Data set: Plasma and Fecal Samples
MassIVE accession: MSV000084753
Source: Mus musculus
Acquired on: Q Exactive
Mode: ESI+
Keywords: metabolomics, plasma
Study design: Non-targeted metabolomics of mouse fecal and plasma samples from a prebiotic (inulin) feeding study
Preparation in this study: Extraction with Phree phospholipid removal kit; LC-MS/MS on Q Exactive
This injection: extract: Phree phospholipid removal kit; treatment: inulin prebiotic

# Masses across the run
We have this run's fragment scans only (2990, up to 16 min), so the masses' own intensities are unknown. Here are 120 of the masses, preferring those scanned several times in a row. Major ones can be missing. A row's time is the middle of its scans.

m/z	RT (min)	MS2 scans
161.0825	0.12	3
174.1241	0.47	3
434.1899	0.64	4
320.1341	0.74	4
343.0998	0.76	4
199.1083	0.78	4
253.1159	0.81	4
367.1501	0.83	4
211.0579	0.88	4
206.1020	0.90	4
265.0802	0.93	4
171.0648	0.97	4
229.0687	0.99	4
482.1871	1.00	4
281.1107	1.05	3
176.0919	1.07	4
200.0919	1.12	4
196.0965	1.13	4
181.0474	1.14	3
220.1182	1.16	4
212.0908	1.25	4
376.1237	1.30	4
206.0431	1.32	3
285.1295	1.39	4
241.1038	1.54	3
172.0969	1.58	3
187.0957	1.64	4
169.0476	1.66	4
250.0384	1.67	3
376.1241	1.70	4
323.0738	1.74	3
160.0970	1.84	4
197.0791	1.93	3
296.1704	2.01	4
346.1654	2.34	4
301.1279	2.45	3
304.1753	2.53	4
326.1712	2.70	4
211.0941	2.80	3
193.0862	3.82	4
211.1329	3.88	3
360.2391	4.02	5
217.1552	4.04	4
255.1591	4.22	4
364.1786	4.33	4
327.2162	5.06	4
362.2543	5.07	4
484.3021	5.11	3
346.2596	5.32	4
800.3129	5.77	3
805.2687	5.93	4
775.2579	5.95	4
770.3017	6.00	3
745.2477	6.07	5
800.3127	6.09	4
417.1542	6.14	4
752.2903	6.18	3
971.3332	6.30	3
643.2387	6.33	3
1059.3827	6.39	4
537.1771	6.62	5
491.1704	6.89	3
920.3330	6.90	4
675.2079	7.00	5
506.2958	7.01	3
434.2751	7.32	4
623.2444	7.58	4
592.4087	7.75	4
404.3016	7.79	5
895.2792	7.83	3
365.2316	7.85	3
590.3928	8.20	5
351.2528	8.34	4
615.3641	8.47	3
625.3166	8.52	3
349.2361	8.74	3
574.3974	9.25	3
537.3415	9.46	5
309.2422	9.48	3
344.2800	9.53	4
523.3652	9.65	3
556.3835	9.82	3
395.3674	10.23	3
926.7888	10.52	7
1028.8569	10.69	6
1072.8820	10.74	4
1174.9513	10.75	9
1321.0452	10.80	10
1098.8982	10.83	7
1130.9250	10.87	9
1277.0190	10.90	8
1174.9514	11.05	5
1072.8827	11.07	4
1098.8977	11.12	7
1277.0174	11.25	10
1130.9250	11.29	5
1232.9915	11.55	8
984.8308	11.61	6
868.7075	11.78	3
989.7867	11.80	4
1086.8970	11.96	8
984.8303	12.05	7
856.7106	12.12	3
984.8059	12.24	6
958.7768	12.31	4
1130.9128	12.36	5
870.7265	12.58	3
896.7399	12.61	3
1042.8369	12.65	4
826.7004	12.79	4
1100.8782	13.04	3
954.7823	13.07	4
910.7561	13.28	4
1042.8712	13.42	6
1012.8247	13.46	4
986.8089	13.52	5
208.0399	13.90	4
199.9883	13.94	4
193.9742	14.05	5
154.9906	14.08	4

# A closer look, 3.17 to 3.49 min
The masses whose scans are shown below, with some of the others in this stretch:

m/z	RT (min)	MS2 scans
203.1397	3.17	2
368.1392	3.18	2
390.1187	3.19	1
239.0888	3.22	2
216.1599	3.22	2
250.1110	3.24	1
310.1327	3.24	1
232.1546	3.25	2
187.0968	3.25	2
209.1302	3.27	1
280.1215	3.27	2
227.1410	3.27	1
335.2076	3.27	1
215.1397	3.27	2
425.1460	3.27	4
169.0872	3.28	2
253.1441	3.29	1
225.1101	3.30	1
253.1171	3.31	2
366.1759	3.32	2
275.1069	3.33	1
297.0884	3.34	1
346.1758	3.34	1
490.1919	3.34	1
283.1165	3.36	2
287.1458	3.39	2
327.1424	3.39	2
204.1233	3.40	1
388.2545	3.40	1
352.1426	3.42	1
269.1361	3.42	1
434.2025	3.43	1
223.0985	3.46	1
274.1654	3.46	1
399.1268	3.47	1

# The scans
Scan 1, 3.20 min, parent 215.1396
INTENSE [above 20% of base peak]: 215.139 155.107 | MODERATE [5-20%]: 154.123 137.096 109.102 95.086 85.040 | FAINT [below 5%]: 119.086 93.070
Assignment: Best ion formula, uncertain: C10H19N2O3+. Confidence 0.83.
Annotated peaks:
85.040 C3H5N2O+
95.086 C7H11+
109.102 C8H13+
137.096 C9H13O+ (CH6N2O2 lost)
154.123 C9H16NO+ (CH3NO2 lost)
155.107 C9H15O2+ (CH4N2O lost)
215.139 precursor

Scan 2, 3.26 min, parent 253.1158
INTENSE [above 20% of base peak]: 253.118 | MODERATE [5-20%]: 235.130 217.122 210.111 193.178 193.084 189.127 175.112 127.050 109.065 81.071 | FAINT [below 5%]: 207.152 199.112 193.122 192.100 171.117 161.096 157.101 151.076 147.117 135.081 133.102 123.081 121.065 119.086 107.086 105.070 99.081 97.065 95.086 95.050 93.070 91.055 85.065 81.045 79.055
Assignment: Tentatively N,N'-Diacetyl-lysine, CC(=O)NCCCCC(NC(C)=O)C(=O)O (C10H18N2O4, [M+Na]+). This spectrum alone may not be enough to confirm it. Confidence 0.50.
Possible structures for C10H18N2O4 [M+Na]+ (probability):
N,N'-Diacetyl-lysine, CC(=O)NCCCCC(NC(C)=O)C(=O)O (0.50)
something else (0.50)
Annotated peaks:
79.055 C6H7+
81.045 C4H5N2+
81.071 C6H9+
85.065 C5H9O+
91.055 C7H7+
93.070 C7H9+
95.050 C6H7O+
95.086 C7H11+
97.065 C6H9O+
99.081 C6H11O+
105.070 C8H9+
107.086 C8H11+
109.065 C7H9O+
119.086 C9H11+
121.065 C8H9O+
123.081 C8H11O+
127.050 C5H7N2O2+
133.102 C10H13+
135.081 C9H11O+
151.076 C9H11O2+
192.100 C9H15NNaO2+ (CH3NO2 lost)
193.084 C9H14NaO3+ (CH4N2O lost)
210.111 C9H17NNaO3+ (HNCO lost)
253.118 precursor

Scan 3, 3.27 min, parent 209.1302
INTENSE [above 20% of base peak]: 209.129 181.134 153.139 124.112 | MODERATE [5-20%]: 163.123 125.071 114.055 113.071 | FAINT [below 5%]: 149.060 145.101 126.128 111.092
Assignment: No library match. No confident formula. By mass alone: 163.123 C10H15N2+, 153.139 C9H17N2+, 125.071 C6H9N2O+, 124.112 C8H14N+, 114.055 C5H8NO2+, 113.071 C5H9N2O+.

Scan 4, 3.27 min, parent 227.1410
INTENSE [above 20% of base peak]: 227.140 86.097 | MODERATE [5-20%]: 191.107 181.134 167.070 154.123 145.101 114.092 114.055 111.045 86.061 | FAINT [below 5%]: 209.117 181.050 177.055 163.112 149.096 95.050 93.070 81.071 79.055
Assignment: C11H19N2O3+; most likely C11H18N2O3 as [M+H]+. No structure assigned. Confidence 0.75.
Annotated peaks:
86.061 C4H8NO+
86.097 C5H12N+
111.045 C6H7O2+
114.055 C5H8NO2+
114.092 C6H12NO+
149.096 C10H13O+ (CH6N2O2 lost)
154.123 C9H16NO+ (C2H3NO2 lost)
167.070 C9H11O3+ (C2H8N2 lost)
181.134 C10H17N2O+ (CH2O2 lost)
227.140 precursor

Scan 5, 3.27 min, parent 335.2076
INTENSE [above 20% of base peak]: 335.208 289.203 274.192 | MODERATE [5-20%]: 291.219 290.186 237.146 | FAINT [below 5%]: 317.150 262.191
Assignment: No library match. Formula candidates: C17H27N4O3+, score 0.75; C16H31O7+, score 0.20. The first would be C17H26N4O3 as [M+H]+. Assuming C17H27N4O3+: assigned product ions: 291.219 C16H27N4O+, 290.186 C16H24N3O2+, 289.203 C16H25N4O+, 274.192 C16H24N3O+. Losses from the precursor: CH2O2 to 289.203.

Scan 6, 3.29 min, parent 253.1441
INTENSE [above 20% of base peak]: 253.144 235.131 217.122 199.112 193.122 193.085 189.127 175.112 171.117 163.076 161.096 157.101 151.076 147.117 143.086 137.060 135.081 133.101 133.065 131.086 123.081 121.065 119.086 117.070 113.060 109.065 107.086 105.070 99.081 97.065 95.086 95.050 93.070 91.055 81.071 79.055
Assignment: Best ion formula, uncertain: C14H21O4+. This scan alone may not settle the call. Confidence 0.72.
Annotated peaks:
79.055 C6H7+
81.071 C6H9+
91.055 C7H7+
93.070 C7H9+
95.050 C6H7O+
95.086 C7H11+
97.065 C6H9O+
99.081 C6H11O+
105.070 C8H9+
107.086 C8H11+
109.065 C7H9O+
113.060 C6H9O2+
117.070 C9H9+
119.086 C9H11+
121.065 C8H9O+
123.081 C8H11O+
131.086 C10H11+
133.065 C9H9O+
133.101 C10H13+
135.081 C9H11O+
137.060 C8H9O2+
143.086 C11H11+
147.117 C11H15+
151.076 C9H11O2+
157.101 C12H13+
161.096 C11H13O+ (C3H8O3 lost)
163.076 C10H11O2+ (C4H10O2 lost)
171.117 C13H15+
175.112 C12H15O+ (C2H6O3 lost)
189.127 C13H17O+ (CH2O2 + H2O lost)
199.112 C14H15O+ (3 H2O lost)
217.122 C14H17O2+ (2 H2O lost)
253.144 precursor

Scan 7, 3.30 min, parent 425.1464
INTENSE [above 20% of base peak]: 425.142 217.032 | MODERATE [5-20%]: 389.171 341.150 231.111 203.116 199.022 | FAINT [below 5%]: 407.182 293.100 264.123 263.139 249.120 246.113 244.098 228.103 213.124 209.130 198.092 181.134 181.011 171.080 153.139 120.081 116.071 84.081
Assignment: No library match. No confident formula. Losses from the precursor: HCl to 389.171. By mass alone: 120.081 C8H10N+, 116.071 C5H10NO2+.

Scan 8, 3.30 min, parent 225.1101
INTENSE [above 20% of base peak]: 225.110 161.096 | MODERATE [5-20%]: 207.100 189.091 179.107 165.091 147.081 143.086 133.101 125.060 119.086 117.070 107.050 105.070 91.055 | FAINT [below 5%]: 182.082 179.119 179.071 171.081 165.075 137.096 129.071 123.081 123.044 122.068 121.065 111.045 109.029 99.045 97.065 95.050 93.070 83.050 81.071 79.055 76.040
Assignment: Best ion formula, uncertain: C10H18NaO4+. This spectrum alone may not be enough to confirm it. Confidence 0.74.
Annotated peaks:
79.055 C6H7+
81.071 C6H9+
83.050 C5H7O+
91.055 C7H7+
93.070 C7H9+
95.050 C6H7O+
97.065 C6H9O+
99.045 C5H7O2+
105.070 C8H9+
107.050 C7H7O+
109.029 C6H5O2+
111.045 C6H7O2+
117.070 C9H9+
119.086 C9H11+
121.065 C8H9O+
123.044 C7H7O2+
123.081 C8H11O+
125.060 C7H9O2+
129.071 C10H9+
133.101 C10H13+
137.096 C9H13O+
147.081 C10H11O+
165.091 C10H13O2+
207.100 C10H16NaO3+ (H2O lost)
225.110 precursor

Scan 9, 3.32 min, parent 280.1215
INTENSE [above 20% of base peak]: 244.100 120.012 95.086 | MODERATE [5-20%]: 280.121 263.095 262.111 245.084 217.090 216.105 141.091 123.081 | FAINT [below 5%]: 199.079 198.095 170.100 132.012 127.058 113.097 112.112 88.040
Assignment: C11H22NO5S+; most likely C11H21NO5S as [M+H]+. No structure assigned. Confidence 0.99.
Possible structures for C11H21NO5S [M+H]+ (probability):
CCCCCC(O)C(SCC(N)C(=O)O)C(=O)O (in silico) (0.15)
something else (0.85)
Annotated peaks:
88.040 C3H6NO2+
95.086 C7H11+
120.012 C3H6NO2S+
123.081 C8H11O+
127.058 C7H11S+
141.091 C8H13O2+
216.105 C10H18NO2S+ (CH2O2 + H2O lost)
217.090 C10H17O3S+ (CH5NO2 lost)
244.100 C11H18NO3S+ (2 H2O lost)
245.084 C11H17O4S+ (H2O + NH3 lost)
262.111 C11H20NO4S+ (H2O lost)
263.095 C11H19O5S+ (NH3 lost)
280.121 precursor

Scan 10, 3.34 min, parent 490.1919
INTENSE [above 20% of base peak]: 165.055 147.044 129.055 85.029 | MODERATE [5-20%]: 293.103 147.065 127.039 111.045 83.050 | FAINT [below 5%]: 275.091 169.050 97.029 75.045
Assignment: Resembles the [M+NH4]+ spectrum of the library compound (COC(=O)c1ccccc1OC1OC(CO)C(O)C(O)C1OC1OC(C)C(O)C(O)C1O, m/z 478.1919); the precursor differs by +C. (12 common, 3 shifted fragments) Ion C21H32NO12+, neutral C21H28O12. Treat the relationship as a lead only.
Annotated peaks:
75.045 C3H7O2+
83.050 C5H7O+
85.029 C4H5O2+
97.029 C5H5O2+
111.045 C6H7O2+
127.039 C6H7O3+
129.055 C6H9O3+
147.065 C6H11O4+
165.055 C9H9O3+

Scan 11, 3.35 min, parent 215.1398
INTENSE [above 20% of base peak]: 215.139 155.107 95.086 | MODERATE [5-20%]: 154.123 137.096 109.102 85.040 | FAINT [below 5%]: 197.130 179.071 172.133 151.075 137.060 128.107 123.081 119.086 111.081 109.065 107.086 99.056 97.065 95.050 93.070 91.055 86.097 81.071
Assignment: Best ion formula, uncertain: C10H19N2O3+. Confidence 0.83.
Annotated peaks:
81.071 C6H9+
85.040 C3H5N2O+
86.097 C5H12N+
91.055 C7H7+
93.070 C7H9+
95.050 C6H7O+
95.086 C7H11+
99.056 C4H7N2O+
109.102 C8H13+
111.081 C7H11O+
119.086 C9H11+
123.081 C8H11O+ (C2H8N2O2 lost)
137.060 C8H9O2+
137.096 C9H13O+ (CH6N2O2 lost)
151.075 C9H11O2+
154.123 C9H16NO+ (CH3NO2 lost)
155.107 C9H15O2+ (CH4N2O lost)
172.133 C9H18NO2+ (HNCO lost)
215.139 precursor

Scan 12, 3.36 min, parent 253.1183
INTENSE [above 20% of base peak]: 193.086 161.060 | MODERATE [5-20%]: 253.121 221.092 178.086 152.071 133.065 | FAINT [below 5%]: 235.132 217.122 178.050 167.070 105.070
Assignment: C12H17N2O4+; most likely C12H16N2O4 as [M+H]+. No structure assigned. Confidence 0.94.
Annotated peaks:
105.070 C8H9+
133.065 C9H9O+
152.071 C8H10NO2+
161.060 C10H9O2+ (C2H8N2O2 lost)
167.070 C9H11O3+ (C3H6N2O lost)
178.086 C10H12NO2+ (C2H5NO2 lost)
193.086 C11H13O3+ (CH4N2O lost)
221.092 C11H13N2O3+ (CH4O lost)
253.121 precursor

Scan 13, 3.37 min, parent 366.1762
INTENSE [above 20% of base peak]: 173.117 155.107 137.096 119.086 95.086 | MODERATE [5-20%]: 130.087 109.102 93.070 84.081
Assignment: Composition C15H28NO9+; not identified further. Confidence 0.97.
Annotated peaks:
93.070 C7H9+
95.086 C7H11+
109.102 C8H13+
119.086 C9H11+
137.096 C9H13O+
155.107 C9H15O2+
173.117 C9H17O3+

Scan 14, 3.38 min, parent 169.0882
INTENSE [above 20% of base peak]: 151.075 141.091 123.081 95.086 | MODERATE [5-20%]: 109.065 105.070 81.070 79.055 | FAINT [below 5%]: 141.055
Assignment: C9H13O3+; most likely C9H12O3 as [M+H]+. No structure assigned. Confidence 0.82.
Annotated peaks:
79.055 C6H7+ (C3H6O3 lost)
81.070 C6H9+ (C3H4O3 lost)
95.086 C7H11+ (C2H2O3 lost)
105.070 C8H9+ (CH2O2 + H2O lost)
109.065 C7H9O+ (C2H4O2 lost)
123.081 C8H11O+ (CH2O2 lost)
141.055 C7H9O3+ (C2H4 lost)
141.091 C8H13O2+ (CO lost)
151.075 C9H11O2+ (H2O lost)

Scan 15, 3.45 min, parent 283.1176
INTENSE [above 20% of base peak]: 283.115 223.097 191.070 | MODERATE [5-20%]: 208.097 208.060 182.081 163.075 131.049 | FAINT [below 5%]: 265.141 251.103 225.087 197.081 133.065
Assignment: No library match. Formula candidates: C14H19O6+, score 0.94. The first would be C14H18O6 as [M+H]+. Assuming C14H19O6+: fragments: 223.097 C12H15O4+, 197.081 C10H13O4+, 191.070 C11H11O3+, 163.075 C10H11O2+, 131.049 C9H7O+. Losses from the precursor: C2H4O2 to 223.097.

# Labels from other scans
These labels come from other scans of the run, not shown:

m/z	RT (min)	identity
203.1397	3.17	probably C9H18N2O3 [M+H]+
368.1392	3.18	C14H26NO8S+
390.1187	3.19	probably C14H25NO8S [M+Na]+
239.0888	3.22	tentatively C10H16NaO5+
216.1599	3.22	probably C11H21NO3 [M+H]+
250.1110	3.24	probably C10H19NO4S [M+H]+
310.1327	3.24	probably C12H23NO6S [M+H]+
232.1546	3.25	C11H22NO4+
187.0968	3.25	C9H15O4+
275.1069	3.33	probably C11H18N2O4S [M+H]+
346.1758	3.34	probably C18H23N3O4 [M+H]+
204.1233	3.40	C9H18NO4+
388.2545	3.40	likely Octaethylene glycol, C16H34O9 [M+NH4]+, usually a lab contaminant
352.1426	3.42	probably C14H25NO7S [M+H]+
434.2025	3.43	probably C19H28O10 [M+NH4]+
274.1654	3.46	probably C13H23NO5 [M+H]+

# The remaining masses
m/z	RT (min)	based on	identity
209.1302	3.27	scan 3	not assigned
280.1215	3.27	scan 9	probably C11H21NO5S [M+H]+
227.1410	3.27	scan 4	probably C11H18N2O3 [M+H]+
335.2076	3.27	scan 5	not assigned
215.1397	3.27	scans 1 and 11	tentatively C10H19N2O3+
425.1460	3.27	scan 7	not assigned
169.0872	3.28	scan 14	probably C9H12O3 [M+H]+
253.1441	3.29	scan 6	tentatively C14H21O4+
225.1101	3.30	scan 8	tentatively C10H18NaO4+
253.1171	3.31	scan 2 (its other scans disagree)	tentatively N,N'-Diacetyl-lysine, C10H18N2O4 [M+Na]+
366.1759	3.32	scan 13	C15H28NO9+
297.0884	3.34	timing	probably [M+Na]+ of the molecule that gives 275.1069 (C11H18N2O4S)
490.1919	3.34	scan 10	probably C21H28O12 [M+NH4]+
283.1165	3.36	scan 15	not assigned
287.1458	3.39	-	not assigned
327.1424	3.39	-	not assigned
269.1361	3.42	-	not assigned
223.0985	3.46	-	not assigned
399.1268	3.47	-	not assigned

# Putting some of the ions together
- At 3.33 min, 2 masses probably come from one molecule, C11H18N2O4S: 275.1069 [M+H]+ and 297.0884 [M+Na]+.